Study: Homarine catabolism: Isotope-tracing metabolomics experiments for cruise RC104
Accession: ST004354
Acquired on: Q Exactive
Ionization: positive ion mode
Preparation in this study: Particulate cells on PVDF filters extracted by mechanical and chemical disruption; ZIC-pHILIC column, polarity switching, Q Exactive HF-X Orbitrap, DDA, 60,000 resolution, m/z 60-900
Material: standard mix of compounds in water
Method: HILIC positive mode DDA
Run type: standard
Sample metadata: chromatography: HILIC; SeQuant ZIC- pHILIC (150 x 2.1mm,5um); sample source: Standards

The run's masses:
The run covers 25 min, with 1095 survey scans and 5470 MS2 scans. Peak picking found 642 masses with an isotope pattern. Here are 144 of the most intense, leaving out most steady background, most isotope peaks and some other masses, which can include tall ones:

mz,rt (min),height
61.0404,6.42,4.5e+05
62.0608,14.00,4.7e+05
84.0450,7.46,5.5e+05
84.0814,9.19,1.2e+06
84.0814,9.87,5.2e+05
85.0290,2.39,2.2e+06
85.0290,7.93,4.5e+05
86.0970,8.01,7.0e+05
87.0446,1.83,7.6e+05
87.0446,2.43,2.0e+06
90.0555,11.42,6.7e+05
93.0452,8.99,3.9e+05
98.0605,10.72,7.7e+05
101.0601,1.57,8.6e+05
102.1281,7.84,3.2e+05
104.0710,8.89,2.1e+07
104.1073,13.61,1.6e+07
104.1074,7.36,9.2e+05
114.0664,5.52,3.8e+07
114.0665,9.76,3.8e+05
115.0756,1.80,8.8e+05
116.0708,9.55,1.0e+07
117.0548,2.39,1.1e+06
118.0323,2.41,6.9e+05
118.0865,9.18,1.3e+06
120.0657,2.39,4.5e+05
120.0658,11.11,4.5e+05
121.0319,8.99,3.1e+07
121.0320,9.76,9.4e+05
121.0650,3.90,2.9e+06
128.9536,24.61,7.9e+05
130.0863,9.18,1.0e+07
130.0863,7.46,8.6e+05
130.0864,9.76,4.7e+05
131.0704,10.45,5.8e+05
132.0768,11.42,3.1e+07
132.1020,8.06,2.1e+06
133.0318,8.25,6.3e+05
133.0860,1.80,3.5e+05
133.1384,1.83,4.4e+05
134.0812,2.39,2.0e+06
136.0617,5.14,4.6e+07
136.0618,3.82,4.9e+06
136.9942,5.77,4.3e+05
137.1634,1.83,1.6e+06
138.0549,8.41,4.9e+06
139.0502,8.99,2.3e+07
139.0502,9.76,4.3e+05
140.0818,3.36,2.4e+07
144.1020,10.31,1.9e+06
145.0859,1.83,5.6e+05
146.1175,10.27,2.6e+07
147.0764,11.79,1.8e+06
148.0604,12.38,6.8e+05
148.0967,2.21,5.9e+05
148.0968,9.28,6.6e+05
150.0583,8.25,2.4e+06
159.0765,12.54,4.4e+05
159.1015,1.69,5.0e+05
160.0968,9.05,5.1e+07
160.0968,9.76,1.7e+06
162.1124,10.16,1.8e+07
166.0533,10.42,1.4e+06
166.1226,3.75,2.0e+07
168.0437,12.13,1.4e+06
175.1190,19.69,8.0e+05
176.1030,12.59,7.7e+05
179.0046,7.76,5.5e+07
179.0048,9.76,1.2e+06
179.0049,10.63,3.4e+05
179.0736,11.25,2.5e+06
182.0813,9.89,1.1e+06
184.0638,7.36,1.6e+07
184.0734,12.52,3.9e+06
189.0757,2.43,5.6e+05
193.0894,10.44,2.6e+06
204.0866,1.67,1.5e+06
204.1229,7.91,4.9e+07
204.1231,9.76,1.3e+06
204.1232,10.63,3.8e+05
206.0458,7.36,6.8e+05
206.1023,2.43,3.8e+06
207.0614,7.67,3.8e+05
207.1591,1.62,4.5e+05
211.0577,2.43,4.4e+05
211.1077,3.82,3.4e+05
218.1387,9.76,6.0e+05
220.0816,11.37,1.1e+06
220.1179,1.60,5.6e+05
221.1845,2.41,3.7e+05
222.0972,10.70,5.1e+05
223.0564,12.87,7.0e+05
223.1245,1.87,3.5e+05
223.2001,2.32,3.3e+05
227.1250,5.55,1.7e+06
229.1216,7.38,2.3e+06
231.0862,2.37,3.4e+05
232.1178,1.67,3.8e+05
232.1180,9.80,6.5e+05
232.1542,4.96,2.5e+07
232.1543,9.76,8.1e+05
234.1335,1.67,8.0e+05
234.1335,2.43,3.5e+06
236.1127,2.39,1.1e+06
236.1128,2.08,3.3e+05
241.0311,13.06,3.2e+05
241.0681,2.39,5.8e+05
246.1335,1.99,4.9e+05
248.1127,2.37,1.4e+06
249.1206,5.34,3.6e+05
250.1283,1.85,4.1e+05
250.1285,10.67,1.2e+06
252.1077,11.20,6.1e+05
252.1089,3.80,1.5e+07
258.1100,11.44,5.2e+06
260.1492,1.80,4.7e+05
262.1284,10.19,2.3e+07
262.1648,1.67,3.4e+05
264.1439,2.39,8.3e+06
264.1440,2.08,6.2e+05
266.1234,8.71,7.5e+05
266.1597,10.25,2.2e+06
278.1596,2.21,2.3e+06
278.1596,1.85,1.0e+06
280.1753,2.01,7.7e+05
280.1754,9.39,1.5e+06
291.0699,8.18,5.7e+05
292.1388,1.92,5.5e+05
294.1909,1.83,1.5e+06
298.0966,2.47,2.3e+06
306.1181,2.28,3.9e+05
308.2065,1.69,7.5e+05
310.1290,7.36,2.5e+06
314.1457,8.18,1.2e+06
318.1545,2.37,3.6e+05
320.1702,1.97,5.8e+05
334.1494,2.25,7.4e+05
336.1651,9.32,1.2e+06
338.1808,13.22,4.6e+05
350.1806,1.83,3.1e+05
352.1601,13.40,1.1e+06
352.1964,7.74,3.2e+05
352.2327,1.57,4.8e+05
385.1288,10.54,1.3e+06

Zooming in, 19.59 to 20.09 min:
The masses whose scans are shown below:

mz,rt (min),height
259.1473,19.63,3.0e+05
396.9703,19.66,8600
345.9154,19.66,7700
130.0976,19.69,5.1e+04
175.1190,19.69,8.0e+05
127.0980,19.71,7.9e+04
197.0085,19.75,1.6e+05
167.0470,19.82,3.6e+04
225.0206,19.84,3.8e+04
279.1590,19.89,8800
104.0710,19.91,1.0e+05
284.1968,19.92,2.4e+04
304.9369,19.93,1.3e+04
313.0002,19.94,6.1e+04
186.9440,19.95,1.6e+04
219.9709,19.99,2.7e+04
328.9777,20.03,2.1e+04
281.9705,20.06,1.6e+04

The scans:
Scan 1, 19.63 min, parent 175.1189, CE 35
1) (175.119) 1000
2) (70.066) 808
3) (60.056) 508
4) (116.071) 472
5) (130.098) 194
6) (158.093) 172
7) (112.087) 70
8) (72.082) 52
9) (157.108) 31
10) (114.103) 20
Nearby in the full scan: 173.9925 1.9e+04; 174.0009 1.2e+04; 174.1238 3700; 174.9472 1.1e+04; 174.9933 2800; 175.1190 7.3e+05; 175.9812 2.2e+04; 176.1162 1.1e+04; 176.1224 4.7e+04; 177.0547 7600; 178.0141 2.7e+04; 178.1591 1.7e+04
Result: [M+H]+ of C6H14N4O2; best candidate, uncertain: Arginine, NC(N)=NCCCC(N)C(=O)O. Estimated probability 0.70.
Peaks: 70.066 C4H8N+; 72.082 C4H10N+; 112.087 C5H10N3+; 116.071 C5H10NO2+; 130.098 C5H12N3O+; 158.093 C6H12N3O2+; 175.119 C6H15N4O2+ (precursor)
Possible structures for C6H14N4O2 [M+H]+ (probability): Arginine, NC(N)=NCCCC(N)C(=O)O 0.70; something else 0.30

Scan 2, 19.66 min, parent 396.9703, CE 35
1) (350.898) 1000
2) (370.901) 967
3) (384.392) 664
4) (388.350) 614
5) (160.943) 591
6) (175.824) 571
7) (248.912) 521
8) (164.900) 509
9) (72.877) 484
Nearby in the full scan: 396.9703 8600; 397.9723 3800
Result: Reads as inorganic or metal-containing ion. Estimated probability 0.65.

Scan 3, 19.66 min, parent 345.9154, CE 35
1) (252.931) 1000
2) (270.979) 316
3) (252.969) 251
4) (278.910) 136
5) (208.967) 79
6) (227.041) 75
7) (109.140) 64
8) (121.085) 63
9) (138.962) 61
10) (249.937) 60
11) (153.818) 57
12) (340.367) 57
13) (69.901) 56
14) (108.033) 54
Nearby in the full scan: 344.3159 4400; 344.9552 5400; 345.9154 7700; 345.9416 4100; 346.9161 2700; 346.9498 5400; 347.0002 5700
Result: Reads as inorganic or metal-containing ion. Estimated probability 0.65.

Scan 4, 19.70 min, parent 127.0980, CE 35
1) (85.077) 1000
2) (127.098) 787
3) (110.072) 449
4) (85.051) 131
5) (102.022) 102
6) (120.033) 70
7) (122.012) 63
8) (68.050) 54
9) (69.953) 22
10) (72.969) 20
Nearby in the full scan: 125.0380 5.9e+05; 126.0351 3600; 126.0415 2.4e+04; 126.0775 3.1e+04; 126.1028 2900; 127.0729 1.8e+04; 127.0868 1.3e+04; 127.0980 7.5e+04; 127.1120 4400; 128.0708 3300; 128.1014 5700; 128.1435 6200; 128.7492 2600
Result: Ion C5H11N4+, likely [M+H]+ of C5H10N4; structure open. Estimated probability 0.73.
Peaks: 68.050 C4H6N+; 85.077 C4H9N2+; 110.072 C5H8N3+; 127.098 C5H11N4+ (precursor)
Possible structures for C5H10N4 [M+H]+ (probability): 2-(3-cyanopropyl)guanidine, N#CCCCN=C(N)N 0.37; something else 0.63

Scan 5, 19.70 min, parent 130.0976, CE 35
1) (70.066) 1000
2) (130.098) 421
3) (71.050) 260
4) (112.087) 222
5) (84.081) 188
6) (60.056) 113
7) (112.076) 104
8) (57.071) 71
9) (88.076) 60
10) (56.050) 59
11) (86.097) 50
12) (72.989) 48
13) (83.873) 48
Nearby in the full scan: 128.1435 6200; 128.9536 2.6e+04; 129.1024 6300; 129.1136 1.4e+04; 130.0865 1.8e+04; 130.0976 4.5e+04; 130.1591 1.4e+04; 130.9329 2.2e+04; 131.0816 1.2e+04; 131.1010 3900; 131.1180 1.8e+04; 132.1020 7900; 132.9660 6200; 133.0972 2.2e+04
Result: Comes out with scan 1, whose fragments include this mass, so it may be a piece broken off in the ion source. Without that clue: Ion C5H12N3O+, likely [M+H]+ of C5H11N3O; structure open. Estimated probability 0.76.
Peaks: 56.050 C3H6N+; 57.071 C4H9+; 70.066 C4H8N+; 71.050 C4H7O+; 88.076 C4H10NO+; 112.087 C5H10N3+; 130.098 C5H12N3O+ (precursor)
Possible structures (probability): 4-guanidinobutanal, N=C(N)NCCCC=O as [M+H]+ 0.27; 1-(diaminomethylidene)pyrrolidin-1-ium-2-ol, NC(N)=[N+]1CCCC1O as [M+H]+ 0.04; something else 0.69

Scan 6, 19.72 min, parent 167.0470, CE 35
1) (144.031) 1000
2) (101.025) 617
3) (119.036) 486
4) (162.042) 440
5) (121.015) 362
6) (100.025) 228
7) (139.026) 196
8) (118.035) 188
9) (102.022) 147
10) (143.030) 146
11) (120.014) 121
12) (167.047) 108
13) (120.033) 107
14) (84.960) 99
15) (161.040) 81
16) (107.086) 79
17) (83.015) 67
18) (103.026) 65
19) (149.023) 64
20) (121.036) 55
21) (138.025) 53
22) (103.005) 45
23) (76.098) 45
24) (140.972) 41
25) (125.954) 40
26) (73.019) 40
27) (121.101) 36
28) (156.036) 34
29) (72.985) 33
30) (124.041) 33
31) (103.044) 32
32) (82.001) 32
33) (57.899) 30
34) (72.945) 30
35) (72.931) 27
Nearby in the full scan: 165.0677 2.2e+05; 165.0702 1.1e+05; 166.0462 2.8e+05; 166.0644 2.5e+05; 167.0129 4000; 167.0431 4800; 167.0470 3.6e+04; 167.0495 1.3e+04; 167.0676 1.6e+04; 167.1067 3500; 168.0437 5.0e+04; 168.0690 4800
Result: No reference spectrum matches. No confident formula. The spectrum may be mixed.

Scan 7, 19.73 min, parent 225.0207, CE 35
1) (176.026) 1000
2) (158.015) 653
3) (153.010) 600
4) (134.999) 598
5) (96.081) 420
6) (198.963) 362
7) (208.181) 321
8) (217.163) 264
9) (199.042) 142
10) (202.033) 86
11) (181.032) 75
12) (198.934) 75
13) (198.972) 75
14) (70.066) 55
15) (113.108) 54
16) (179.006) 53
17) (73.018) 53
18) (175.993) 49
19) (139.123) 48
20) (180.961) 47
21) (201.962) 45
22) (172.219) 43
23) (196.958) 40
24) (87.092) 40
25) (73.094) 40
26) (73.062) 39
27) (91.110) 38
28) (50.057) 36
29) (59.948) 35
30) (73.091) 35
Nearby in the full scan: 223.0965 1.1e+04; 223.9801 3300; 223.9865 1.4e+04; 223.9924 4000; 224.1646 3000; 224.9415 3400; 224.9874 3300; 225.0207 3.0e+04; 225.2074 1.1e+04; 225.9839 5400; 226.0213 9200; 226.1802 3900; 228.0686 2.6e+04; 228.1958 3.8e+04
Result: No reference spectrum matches. No confident formula.

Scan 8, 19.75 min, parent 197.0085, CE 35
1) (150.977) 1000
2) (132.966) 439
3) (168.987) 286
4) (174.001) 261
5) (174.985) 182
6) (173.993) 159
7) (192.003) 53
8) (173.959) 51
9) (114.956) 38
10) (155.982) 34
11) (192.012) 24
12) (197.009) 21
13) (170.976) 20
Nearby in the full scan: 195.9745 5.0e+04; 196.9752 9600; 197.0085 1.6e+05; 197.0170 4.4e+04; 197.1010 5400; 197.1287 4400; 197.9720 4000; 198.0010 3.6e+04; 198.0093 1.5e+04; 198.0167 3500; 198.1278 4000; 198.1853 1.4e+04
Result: Reads as inorganic or metal-containing ion. Estimated probability 0.80.

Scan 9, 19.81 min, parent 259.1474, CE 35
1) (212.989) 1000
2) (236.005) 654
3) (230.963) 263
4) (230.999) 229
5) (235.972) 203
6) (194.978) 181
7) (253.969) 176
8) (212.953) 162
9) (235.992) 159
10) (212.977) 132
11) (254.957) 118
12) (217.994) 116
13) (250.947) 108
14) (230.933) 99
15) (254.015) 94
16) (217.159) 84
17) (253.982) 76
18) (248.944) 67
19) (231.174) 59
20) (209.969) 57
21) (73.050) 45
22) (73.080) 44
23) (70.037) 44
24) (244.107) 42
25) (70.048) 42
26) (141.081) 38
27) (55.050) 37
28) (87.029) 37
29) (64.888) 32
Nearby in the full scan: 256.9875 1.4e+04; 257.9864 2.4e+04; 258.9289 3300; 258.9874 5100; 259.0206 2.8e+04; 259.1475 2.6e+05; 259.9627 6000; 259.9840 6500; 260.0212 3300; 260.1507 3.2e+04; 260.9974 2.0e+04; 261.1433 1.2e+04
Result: Reads as inorganic or metal-containing ion. A better scan would help confirm this. Estimated probability 0.78.

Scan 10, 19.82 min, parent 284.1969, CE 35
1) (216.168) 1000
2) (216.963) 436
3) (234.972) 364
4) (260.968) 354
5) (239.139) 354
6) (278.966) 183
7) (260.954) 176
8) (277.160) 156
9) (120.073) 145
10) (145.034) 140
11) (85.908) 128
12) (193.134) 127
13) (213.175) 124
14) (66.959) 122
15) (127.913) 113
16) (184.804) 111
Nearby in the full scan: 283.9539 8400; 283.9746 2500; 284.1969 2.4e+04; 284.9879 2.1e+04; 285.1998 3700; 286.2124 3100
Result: Reads as inorganic or metal-containing ion. A better scan would help confirm this. Estimated probability 0.78.

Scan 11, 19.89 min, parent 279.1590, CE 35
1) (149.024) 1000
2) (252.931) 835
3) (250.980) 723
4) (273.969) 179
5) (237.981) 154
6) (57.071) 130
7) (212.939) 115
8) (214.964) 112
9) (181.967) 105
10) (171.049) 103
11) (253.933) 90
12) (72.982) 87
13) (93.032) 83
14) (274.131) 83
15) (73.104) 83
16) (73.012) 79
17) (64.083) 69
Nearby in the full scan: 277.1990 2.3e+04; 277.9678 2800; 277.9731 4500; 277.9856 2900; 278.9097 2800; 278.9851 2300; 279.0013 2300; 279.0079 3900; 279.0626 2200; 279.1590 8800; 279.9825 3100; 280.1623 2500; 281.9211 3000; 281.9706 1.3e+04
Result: Ion C16H23O4+, likely [M+H]+ of C16H22O4; structure open. Some main peaks are unassigned, so the spectrum may be mixed. The spectrum may be mixed.

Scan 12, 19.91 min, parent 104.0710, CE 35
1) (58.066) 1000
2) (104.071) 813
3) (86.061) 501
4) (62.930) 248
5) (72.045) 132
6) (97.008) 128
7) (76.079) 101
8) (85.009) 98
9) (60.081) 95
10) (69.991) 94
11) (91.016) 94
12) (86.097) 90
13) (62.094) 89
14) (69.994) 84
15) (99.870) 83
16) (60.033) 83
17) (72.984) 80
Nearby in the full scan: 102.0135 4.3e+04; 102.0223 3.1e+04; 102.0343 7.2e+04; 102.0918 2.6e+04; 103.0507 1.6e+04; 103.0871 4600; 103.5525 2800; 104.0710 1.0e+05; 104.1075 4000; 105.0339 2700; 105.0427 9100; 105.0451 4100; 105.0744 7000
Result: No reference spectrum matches. No confident formula. Neutral losses: H2O to 86.061, CH4O to 72.045, CH2O2 to 58.066. By mass alone: 86.061 C4H8NO+.

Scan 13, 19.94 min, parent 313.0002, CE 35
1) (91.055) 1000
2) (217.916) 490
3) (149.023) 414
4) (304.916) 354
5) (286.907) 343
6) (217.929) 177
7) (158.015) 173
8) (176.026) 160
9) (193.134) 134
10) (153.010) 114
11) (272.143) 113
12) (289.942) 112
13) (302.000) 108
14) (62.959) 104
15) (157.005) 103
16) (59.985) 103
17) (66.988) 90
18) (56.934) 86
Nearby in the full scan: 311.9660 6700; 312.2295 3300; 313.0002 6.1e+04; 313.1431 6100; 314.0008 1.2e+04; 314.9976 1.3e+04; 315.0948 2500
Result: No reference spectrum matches. No confident formula. By mass alone: 149.023 C8H5O3+, 91.055 C7H7+. Possible markers: 149.023 (phthalate), 91.055 (benzyl or tropylium).

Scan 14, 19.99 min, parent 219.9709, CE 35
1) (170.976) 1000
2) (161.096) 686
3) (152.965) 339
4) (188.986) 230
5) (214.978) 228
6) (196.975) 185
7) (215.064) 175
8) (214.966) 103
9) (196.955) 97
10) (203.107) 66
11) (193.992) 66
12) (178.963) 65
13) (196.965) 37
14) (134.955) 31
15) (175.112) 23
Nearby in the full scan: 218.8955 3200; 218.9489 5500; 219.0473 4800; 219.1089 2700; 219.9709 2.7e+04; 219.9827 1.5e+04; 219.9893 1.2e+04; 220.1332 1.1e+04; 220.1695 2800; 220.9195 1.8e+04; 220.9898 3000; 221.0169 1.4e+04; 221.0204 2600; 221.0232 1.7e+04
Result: Reads as inorganic or metal-containing ion. Estimated probability 0.80. The spectrum may be mixed.

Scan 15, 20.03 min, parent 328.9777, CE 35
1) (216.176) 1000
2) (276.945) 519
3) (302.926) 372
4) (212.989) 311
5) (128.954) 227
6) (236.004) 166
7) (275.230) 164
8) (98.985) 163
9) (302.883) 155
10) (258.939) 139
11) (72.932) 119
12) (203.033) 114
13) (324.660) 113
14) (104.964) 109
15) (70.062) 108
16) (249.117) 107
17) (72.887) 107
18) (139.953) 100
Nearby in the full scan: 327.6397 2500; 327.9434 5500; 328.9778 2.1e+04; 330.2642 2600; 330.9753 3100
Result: Reads as inorganic or metal-containing ion. A better scan would help confirm this. Estimated probability 0.78.

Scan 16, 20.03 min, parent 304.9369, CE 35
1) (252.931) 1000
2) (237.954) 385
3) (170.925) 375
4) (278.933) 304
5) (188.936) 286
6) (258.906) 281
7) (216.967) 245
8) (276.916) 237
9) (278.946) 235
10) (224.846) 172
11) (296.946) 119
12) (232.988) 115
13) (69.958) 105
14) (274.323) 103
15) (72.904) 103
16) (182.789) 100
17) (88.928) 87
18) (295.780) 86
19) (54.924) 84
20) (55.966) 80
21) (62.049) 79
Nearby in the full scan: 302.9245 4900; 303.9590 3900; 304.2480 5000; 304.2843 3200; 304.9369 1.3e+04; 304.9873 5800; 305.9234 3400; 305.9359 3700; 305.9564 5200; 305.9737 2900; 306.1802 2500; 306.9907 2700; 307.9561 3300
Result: Reads as inorganic or metal-containing ion. Estimated probability 0.80.

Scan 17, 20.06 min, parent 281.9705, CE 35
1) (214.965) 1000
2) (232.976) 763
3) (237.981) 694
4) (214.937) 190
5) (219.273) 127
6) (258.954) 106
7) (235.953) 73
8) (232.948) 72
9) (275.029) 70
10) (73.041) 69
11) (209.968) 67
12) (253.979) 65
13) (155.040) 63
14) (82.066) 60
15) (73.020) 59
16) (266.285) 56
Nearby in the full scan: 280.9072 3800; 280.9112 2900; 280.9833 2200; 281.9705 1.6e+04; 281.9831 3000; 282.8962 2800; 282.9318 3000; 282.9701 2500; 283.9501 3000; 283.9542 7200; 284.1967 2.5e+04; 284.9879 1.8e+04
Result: Reads as inorganic or metal-containing ion. Estimated probability 0.80.

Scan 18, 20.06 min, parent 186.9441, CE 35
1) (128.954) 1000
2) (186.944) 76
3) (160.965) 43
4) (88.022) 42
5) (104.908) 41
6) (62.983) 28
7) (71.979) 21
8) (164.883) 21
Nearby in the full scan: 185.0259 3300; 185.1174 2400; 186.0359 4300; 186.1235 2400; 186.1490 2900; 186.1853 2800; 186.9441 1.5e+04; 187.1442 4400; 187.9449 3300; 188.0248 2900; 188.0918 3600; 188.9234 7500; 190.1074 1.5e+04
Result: Reads as inorganic or metal-containing ion. Estimated probability 0.80.

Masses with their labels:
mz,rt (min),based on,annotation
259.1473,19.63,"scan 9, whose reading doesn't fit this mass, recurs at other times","unknown (perhaps background, or a peak's tail)"
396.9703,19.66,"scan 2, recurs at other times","probably an inorganic or metal-containing ion (perhaps background, or a peak's tail)"
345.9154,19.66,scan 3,probably an inorganic or metal-containing ion
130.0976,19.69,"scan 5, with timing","C5H12N3O+, probably an in-source fragment of the molecule that gives 175.1190 (tentatively Arginine)"
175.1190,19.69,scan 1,"tentatively Arginine, C6H14N4O2 [M+H]+"
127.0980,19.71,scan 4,probably C5H10N4 [M+H]+
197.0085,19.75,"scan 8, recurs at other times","probably an inorganic or metal-containing ion (perhaps background, or a peak's tail)"
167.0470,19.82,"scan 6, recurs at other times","unknown (perhaps background, or a peak's tail)"
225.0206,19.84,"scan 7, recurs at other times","unknown (perhaps background, or a peak's tail)"
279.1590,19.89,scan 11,probably C16H22O4 [M+H]+ (the spectrum may be mixed)
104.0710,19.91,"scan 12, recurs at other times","unknown (perhaps background, or a peak's tail)"
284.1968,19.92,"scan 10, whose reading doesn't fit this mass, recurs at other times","unknown (perhaps background, or a peak's tail)"
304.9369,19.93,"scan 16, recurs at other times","probably an inorganic or metal-containing ion (perhaps background, or a peak's tail)"
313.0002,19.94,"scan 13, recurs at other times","unknown (perhaps background, or a peak's tail)"
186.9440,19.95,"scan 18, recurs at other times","probably an inorganic or metal-containing ion (perhaps background, or a peak's tail)"
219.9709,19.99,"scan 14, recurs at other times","probably an inorganic or metal-containing ion (perhaps background, or a peak's tail)"
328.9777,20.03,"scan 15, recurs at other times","probably an inorganic or metal-containing ion (perhaps background, or a peak's tail)"
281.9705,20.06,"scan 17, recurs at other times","probably an inorganic or metal-containing ion (perhaps background, or a peak's tail)"

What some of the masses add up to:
- At 19.69 min, 2 masses probably come from one molecule, tentatively Arginine (C6H14N4O2): 175.1190 [M+H]+ and 130.0976 fragment.